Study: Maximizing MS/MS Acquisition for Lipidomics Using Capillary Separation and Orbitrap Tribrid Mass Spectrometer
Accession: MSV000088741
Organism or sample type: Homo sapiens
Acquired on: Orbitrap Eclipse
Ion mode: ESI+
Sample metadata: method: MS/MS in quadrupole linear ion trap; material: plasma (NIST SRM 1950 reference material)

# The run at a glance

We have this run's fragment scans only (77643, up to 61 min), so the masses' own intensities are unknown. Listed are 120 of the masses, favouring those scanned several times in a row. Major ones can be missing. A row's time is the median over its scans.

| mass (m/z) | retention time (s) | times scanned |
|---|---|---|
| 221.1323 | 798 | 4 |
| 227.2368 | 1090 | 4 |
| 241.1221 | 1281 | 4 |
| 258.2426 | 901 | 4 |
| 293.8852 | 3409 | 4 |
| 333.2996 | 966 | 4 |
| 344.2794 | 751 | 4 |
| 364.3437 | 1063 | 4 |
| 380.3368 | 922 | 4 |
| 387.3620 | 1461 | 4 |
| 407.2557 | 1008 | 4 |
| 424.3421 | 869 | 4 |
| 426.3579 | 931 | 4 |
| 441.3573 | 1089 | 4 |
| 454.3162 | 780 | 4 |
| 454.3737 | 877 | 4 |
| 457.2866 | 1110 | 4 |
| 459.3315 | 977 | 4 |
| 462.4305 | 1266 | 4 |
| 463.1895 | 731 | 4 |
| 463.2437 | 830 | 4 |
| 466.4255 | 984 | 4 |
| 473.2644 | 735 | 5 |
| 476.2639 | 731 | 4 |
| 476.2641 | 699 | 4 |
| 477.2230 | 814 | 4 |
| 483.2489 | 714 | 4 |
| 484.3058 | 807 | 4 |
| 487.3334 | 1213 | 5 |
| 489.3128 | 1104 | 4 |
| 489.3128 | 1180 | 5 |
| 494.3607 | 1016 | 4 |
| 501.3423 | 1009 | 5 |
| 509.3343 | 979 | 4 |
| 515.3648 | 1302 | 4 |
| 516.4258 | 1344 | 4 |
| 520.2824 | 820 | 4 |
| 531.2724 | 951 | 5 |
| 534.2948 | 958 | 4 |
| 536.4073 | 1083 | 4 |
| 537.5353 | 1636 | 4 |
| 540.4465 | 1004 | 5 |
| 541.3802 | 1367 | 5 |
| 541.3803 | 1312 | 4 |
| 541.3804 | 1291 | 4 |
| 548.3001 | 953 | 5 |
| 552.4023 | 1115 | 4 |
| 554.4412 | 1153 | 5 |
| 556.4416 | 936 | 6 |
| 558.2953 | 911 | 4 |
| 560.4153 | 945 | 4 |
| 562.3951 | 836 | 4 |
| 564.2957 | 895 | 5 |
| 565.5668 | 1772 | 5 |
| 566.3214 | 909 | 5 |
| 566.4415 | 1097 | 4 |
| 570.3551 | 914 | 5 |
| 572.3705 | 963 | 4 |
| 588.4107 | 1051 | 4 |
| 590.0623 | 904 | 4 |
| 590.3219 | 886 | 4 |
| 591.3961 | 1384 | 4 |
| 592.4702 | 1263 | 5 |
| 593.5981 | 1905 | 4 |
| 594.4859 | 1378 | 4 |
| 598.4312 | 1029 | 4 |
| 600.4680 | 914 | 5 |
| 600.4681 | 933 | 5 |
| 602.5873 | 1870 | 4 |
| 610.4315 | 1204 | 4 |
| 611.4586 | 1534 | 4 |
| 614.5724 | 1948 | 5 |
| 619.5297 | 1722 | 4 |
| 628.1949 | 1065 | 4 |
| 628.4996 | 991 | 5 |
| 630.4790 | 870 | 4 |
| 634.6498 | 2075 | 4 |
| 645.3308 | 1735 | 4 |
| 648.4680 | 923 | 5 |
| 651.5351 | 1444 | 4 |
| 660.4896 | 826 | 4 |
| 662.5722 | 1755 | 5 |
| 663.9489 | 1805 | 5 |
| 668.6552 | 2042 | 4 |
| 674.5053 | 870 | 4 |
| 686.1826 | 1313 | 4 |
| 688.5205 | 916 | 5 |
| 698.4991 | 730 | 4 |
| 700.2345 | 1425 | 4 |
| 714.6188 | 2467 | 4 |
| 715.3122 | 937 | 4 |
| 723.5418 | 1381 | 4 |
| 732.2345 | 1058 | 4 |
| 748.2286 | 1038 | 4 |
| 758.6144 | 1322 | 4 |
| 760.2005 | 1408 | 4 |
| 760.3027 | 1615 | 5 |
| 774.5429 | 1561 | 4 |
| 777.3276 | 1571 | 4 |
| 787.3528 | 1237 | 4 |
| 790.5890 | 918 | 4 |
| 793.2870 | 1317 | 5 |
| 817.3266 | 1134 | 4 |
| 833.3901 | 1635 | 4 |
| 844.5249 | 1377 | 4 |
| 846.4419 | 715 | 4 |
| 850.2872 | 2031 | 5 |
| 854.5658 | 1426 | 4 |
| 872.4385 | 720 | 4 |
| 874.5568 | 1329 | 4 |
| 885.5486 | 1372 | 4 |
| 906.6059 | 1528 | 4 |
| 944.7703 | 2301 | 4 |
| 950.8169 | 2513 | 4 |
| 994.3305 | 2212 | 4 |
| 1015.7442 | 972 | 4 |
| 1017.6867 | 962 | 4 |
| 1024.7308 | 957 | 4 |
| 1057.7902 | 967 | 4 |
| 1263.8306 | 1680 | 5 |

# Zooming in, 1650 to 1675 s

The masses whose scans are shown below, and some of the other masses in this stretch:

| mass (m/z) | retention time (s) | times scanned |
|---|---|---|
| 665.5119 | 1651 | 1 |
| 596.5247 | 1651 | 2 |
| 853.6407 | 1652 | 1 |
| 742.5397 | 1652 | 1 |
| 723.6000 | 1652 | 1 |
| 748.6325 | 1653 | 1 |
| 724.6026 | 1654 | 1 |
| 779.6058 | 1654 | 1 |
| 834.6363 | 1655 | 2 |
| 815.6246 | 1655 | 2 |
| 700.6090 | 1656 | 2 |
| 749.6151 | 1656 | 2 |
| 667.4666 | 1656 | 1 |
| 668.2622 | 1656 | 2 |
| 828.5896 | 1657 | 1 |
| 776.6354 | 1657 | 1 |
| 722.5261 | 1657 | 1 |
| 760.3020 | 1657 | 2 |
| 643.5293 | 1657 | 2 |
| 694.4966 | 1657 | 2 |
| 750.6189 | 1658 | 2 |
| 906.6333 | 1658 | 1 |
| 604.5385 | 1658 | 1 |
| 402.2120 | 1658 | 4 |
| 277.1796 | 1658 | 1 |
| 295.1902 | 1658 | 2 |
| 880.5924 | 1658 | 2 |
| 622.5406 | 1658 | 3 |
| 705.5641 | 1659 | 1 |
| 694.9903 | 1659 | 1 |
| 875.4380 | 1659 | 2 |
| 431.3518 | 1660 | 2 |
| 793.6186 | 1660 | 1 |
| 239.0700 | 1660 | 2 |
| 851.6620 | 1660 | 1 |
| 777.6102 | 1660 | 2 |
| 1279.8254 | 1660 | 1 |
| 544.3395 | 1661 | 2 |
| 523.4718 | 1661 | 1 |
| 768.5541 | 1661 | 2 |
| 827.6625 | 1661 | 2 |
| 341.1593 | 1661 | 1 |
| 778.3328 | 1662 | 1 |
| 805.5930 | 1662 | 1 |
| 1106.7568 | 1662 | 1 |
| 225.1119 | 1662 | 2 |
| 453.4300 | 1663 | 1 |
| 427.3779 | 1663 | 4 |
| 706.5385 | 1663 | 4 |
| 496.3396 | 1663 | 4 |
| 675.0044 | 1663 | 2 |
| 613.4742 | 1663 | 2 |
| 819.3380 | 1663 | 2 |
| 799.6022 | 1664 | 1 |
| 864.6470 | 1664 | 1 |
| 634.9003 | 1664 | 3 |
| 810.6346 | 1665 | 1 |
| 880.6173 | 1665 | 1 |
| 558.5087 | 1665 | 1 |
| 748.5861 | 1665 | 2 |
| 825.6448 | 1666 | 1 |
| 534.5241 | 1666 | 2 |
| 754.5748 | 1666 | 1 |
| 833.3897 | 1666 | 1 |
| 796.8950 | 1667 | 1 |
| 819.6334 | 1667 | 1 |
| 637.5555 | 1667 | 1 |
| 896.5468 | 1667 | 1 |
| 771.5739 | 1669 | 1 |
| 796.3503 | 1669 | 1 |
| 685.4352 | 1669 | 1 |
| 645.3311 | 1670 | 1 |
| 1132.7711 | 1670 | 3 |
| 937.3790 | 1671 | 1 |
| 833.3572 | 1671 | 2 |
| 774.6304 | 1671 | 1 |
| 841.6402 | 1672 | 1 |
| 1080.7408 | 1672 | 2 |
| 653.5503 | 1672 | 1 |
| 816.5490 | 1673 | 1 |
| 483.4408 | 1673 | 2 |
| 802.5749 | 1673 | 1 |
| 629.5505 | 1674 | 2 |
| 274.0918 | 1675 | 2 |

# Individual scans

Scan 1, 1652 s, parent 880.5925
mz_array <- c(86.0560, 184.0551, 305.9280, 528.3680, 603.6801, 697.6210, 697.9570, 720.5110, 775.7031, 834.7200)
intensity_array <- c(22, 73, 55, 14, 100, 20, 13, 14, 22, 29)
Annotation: Tentative composition C45H87NO13P+. This scan alone may not settle the call. Some main peaks are unassigned, so the spectrum may be mixed.

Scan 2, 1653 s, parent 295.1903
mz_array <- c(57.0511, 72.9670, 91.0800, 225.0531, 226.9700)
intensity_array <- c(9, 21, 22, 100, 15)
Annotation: Likely siloxane background ion. This scan alone may not settle the call. Confidence 0.93.

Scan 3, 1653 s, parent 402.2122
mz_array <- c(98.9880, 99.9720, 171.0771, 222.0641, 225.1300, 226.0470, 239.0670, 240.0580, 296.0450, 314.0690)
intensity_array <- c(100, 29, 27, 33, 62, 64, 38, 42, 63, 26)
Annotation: Likely siloxane background ion. This scan alone may not settle the call. Confidence 0.93.

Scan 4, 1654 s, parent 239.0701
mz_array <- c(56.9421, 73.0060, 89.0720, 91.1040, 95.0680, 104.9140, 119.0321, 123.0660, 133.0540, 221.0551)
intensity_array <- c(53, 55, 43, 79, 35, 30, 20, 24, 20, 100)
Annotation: Tentative composition C15H11O3+. Some main peaks are unassigned, so the spectrum may be mixed.

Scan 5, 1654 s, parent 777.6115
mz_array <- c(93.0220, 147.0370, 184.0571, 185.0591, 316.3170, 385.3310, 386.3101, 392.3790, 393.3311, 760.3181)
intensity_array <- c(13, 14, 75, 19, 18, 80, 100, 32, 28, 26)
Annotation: A weak lead: PE 37:1, C42H82NO8P, [M+NH4]+.

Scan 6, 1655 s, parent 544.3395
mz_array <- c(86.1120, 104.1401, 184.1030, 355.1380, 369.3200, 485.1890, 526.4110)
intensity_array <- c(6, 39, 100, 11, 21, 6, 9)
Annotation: Tentative composition C26H52NNaO7P+. Another ion of the same compound would help confirm this. Some main peaks are unassigned, so the spectrum may be mixed.

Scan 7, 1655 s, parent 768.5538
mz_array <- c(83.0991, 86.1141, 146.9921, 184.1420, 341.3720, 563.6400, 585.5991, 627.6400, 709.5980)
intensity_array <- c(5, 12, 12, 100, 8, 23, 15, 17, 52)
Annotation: Tentative composition C43H79NO8P+. Some main peaks are unassigned, so the spectrum may be mixed.

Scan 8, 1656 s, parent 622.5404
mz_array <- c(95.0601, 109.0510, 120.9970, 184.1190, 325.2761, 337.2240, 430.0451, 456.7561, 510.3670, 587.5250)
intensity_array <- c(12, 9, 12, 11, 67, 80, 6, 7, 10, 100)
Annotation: A weak lead: Cer 38:3;O4, C38H71NO5, [M+H]+. Confidence 0.57.
Assigned peaks: m/z 587.5250 C38H69NO3+•; m/z 337.2240 C19H31NO4+•; m/z 325.2761 C23H35N+•

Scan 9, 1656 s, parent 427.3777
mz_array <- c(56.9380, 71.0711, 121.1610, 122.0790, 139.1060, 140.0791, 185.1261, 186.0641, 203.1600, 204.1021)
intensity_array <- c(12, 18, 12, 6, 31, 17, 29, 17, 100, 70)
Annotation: The ion is C26H51O4+. This scan alone may not settle the call. Some main peaks are unassigned, so the spectrum may be mixed.

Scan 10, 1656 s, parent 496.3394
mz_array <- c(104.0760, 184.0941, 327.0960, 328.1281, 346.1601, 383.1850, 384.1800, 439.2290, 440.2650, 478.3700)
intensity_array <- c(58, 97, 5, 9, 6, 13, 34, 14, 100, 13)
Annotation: Tentative composition C24H51NO7P+. This scan alone may not settle the call.

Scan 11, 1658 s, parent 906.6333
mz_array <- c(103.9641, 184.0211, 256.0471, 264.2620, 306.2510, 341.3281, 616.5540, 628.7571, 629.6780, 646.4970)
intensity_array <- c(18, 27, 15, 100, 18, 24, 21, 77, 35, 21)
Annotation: Tentative composition C48H92NO12S+. Some main peaks are unassigned, so the spectrum may be mixed.

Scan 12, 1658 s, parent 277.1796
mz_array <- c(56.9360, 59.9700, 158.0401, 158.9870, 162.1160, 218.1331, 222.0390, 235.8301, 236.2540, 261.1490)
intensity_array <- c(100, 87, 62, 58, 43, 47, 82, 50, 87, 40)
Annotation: Tentative composition C17H25O3+. Some main peaks are unassigned, so the spectrum may be mixed.

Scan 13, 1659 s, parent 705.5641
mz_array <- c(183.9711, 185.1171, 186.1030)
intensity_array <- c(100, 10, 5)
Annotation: Tentative composition C41H78NaO7+. Another ion of the same compound would help confirm this. Some main peaks are unassigned, so the spectrum may be mixed.

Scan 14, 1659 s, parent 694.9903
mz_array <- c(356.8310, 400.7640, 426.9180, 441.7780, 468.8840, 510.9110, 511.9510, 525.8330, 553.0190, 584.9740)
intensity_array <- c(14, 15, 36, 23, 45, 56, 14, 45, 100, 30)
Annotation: Likely inorganic or metal-containing ion. Confidence 0.65.

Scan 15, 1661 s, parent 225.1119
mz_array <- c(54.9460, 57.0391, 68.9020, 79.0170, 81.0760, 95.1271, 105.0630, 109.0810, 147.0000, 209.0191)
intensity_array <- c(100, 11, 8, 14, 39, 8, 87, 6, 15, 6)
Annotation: The ion is C12H17O4+. This scan alone may not settle the call.

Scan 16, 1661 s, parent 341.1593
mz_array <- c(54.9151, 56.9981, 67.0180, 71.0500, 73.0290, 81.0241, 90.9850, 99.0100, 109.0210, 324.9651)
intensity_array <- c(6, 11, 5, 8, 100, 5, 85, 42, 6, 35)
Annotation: Tentative composition C17H25O7+.

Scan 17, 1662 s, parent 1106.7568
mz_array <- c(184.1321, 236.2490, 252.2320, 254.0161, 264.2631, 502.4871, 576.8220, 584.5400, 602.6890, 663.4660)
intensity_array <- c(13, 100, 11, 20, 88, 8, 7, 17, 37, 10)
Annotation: Tentative composition C58H108NO18+.

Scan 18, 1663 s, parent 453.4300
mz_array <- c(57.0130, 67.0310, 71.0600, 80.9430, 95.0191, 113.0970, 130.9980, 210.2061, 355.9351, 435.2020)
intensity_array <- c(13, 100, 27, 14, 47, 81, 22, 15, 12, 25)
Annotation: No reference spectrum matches. No formula scored well.

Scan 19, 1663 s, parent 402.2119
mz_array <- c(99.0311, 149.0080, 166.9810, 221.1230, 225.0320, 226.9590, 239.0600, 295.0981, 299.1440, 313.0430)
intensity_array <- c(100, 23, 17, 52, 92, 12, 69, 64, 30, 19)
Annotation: Likely siloxane background ion. This scan alone may not settle the call. Confidence 0.93.

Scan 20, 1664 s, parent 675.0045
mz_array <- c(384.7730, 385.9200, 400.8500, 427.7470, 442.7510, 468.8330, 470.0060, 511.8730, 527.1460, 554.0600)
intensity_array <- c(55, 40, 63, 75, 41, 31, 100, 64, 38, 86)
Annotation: Likely inorganic or metal-containing ion. Confidence 0.65.

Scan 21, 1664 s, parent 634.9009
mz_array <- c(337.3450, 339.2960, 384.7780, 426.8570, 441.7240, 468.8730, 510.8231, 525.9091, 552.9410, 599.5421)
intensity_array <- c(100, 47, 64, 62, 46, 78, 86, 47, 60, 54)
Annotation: Likely inorganic or metal-containing ion. Confidence 0.65.

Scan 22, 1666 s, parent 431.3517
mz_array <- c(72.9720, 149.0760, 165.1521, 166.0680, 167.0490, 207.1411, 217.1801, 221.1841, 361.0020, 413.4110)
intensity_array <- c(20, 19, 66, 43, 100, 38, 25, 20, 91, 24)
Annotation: Tentative composition C28H47O3+. Some main peaks are unassigned, so the spectrum may be mixed.

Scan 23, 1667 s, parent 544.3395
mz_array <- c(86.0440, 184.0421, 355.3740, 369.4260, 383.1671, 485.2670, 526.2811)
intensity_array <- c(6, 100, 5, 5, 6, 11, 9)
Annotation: Tentative composition C26H52NNaO7P+. Another ion of the same compound would help confirm this.

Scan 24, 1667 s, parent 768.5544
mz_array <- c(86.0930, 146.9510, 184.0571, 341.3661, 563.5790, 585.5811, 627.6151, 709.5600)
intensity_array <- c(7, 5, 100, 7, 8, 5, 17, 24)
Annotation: Tentative composition C43H79NO8P+.

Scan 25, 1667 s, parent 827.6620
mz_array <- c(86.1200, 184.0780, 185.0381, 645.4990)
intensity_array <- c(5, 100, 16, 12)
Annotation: Tentative composition C47H92N2O7P+. Some main peaks are unassigned, so the spectrum may be mixed.

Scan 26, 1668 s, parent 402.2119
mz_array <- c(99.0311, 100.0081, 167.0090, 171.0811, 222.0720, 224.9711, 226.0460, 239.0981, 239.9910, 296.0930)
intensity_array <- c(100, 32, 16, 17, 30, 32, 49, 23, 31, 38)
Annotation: Likely siloxane background ion. This scan alone may not settle the call. Confidence 0.93.

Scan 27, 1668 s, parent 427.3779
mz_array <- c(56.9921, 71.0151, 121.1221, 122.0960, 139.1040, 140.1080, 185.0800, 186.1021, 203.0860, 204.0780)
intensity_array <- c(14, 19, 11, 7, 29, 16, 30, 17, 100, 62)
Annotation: Tentative composition C26H51O4+.

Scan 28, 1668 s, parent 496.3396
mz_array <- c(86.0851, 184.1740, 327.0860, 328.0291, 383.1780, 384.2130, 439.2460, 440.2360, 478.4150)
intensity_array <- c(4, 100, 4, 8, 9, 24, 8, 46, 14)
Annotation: Tentative composition C24H51NO7P+. This scan alone may not settle the call. Some main peaks are unassigned, so the spectrum may be mixed.

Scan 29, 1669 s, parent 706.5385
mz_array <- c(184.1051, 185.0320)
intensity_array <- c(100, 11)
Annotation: Tentative composition C38H77NO8P+. This scan alone may not settle the call. Some main peaks are unassigned, so the spectrum may be mixed.

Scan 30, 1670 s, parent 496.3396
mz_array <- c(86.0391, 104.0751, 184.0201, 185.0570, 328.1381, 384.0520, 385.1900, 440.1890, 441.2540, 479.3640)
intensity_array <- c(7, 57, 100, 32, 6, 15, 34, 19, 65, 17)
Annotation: Tentative composition C24H51NO7P+. Some main peaks are unassigned, so the spectrum may be mixed.

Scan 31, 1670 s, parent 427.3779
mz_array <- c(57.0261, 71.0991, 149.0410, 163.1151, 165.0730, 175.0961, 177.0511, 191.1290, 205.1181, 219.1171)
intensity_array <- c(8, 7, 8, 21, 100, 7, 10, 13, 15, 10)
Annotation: Tentative composition C26H51O4+. This scan alone may not settle the call. Some main peaks are unassigned, so the spectrum may be mixed.

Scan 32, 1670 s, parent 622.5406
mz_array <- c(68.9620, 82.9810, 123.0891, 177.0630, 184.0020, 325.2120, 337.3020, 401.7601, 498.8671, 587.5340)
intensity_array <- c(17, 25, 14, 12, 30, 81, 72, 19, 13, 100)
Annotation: Tentative composition C38H72NO5+. This scan alone may not settle the call. Some main peaks are unassigned, so the spectrum may be mixed.

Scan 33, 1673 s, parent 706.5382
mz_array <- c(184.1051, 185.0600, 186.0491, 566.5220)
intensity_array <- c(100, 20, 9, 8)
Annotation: Tentative composition C38H77NO8P+. This scan alone may not settle the call. Some main peaks are unassigned, so the spectrum may be mixed.

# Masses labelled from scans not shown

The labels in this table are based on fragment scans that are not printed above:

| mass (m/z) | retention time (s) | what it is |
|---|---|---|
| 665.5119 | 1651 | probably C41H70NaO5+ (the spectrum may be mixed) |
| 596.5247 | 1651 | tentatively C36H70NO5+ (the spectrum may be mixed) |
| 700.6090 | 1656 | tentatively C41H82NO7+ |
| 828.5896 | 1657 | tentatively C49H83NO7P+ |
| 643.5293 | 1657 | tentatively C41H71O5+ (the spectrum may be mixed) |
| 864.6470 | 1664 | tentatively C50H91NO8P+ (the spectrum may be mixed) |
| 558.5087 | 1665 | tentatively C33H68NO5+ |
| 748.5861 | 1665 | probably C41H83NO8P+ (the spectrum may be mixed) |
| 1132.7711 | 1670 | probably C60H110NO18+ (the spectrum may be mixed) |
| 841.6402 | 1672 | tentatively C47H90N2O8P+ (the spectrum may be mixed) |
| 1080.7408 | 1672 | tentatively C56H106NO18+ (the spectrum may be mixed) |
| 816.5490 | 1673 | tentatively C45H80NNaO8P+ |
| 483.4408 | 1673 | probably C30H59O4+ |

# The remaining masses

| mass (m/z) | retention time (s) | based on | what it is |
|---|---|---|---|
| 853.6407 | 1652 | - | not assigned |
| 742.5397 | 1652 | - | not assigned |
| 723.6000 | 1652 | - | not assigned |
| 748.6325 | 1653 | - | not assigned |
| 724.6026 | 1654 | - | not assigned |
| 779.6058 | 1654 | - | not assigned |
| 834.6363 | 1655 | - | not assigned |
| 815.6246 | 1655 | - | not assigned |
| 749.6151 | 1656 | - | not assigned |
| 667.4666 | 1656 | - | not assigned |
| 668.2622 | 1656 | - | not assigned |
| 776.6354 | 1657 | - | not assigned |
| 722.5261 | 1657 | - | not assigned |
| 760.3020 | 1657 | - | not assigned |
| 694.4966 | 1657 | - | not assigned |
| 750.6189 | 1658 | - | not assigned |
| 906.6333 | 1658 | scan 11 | tentatively C48H92NO12S+ (the spectrum may be mixed) |
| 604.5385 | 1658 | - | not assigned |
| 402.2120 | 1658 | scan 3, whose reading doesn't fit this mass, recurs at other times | not assigned (perhaps background, or a peak's tail) |
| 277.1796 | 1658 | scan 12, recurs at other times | tentatively C17H25O3+ (the spectrum may be mixed) (perhaps background, or a peak's tail) |
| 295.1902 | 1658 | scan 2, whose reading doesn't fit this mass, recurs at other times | not assigned (perhaps background, or a peak's tail) |
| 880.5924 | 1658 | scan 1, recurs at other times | tentatively C45H87NO13P+ (the spectrum may be mixed) (perhaps background, or a peak's tail) |
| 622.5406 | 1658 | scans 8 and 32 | tentatively Cer 38:3;O4, C38H71NO5 [M+H]+ |
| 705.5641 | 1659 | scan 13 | tentatively C41H78NaO7+ (the spectrum may be mixed) |
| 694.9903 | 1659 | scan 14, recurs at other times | probably an inorganic or metal-containing ion (perhaps background, or a peak's tail) |
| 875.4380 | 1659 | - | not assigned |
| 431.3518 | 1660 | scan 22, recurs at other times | tentatively C28H47O3+ (the spectrum may be mixed) (perhaps background, or a peak's tail) |
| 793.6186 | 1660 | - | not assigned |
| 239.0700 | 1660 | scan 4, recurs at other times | tentatively C15H11O3+ (the spectrum may be mixed) (perhaps background, or a peak's tail) |
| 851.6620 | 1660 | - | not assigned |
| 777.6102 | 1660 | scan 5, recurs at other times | tentatively PE 37:1, C42H82NO8P [M+NH4]+ (perhaps background, or a peak's tail) |
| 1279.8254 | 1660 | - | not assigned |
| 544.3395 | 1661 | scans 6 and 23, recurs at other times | tentatively C26H52NNaO7P+ (the spectrum may be mixed) (perhaps background, or a peak's tail) |
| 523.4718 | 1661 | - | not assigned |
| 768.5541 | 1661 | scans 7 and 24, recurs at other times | tentatively C43H79NO8P+ (the spectrum may be mixed) (perhaps background, or a peak's tail) |
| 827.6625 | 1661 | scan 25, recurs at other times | tentatively C47H92N2O7P+ (the spectrum may be mixed) (perhaps background, or a peak's tail) |
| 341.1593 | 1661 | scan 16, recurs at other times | tentatively C17H25O7+ (perhaps background, or a peak's tail) |
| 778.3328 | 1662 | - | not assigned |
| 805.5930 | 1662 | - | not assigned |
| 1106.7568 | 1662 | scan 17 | tentatively C58H108NO18+ |
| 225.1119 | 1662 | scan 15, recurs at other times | probably C12H17O4+ (perhaps background, or a peak's tail) |
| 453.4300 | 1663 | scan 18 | not assigned |
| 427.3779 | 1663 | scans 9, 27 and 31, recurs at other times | probably C26H51O4+ (the spectrum may be mixed) (perhaps background, or a peak's tail) |
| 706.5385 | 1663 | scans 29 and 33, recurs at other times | tentatively C38H77NO8P+ (the spectrum may be mixed) (perhaps background, or a peak's tail) |
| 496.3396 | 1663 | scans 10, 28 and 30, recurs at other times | tentatively C24H51NO7P+ (perhaps background, or a peak's tail) |
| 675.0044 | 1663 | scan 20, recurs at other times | probably an inorganic or metal-containing ion (perhaps background, or a peak's tail) |
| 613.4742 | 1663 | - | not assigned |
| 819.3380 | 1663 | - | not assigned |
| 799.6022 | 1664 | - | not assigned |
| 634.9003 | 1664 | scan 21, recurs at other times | probably an inorganic or metal-containing ion (perhaps background, or a peak's tail) |
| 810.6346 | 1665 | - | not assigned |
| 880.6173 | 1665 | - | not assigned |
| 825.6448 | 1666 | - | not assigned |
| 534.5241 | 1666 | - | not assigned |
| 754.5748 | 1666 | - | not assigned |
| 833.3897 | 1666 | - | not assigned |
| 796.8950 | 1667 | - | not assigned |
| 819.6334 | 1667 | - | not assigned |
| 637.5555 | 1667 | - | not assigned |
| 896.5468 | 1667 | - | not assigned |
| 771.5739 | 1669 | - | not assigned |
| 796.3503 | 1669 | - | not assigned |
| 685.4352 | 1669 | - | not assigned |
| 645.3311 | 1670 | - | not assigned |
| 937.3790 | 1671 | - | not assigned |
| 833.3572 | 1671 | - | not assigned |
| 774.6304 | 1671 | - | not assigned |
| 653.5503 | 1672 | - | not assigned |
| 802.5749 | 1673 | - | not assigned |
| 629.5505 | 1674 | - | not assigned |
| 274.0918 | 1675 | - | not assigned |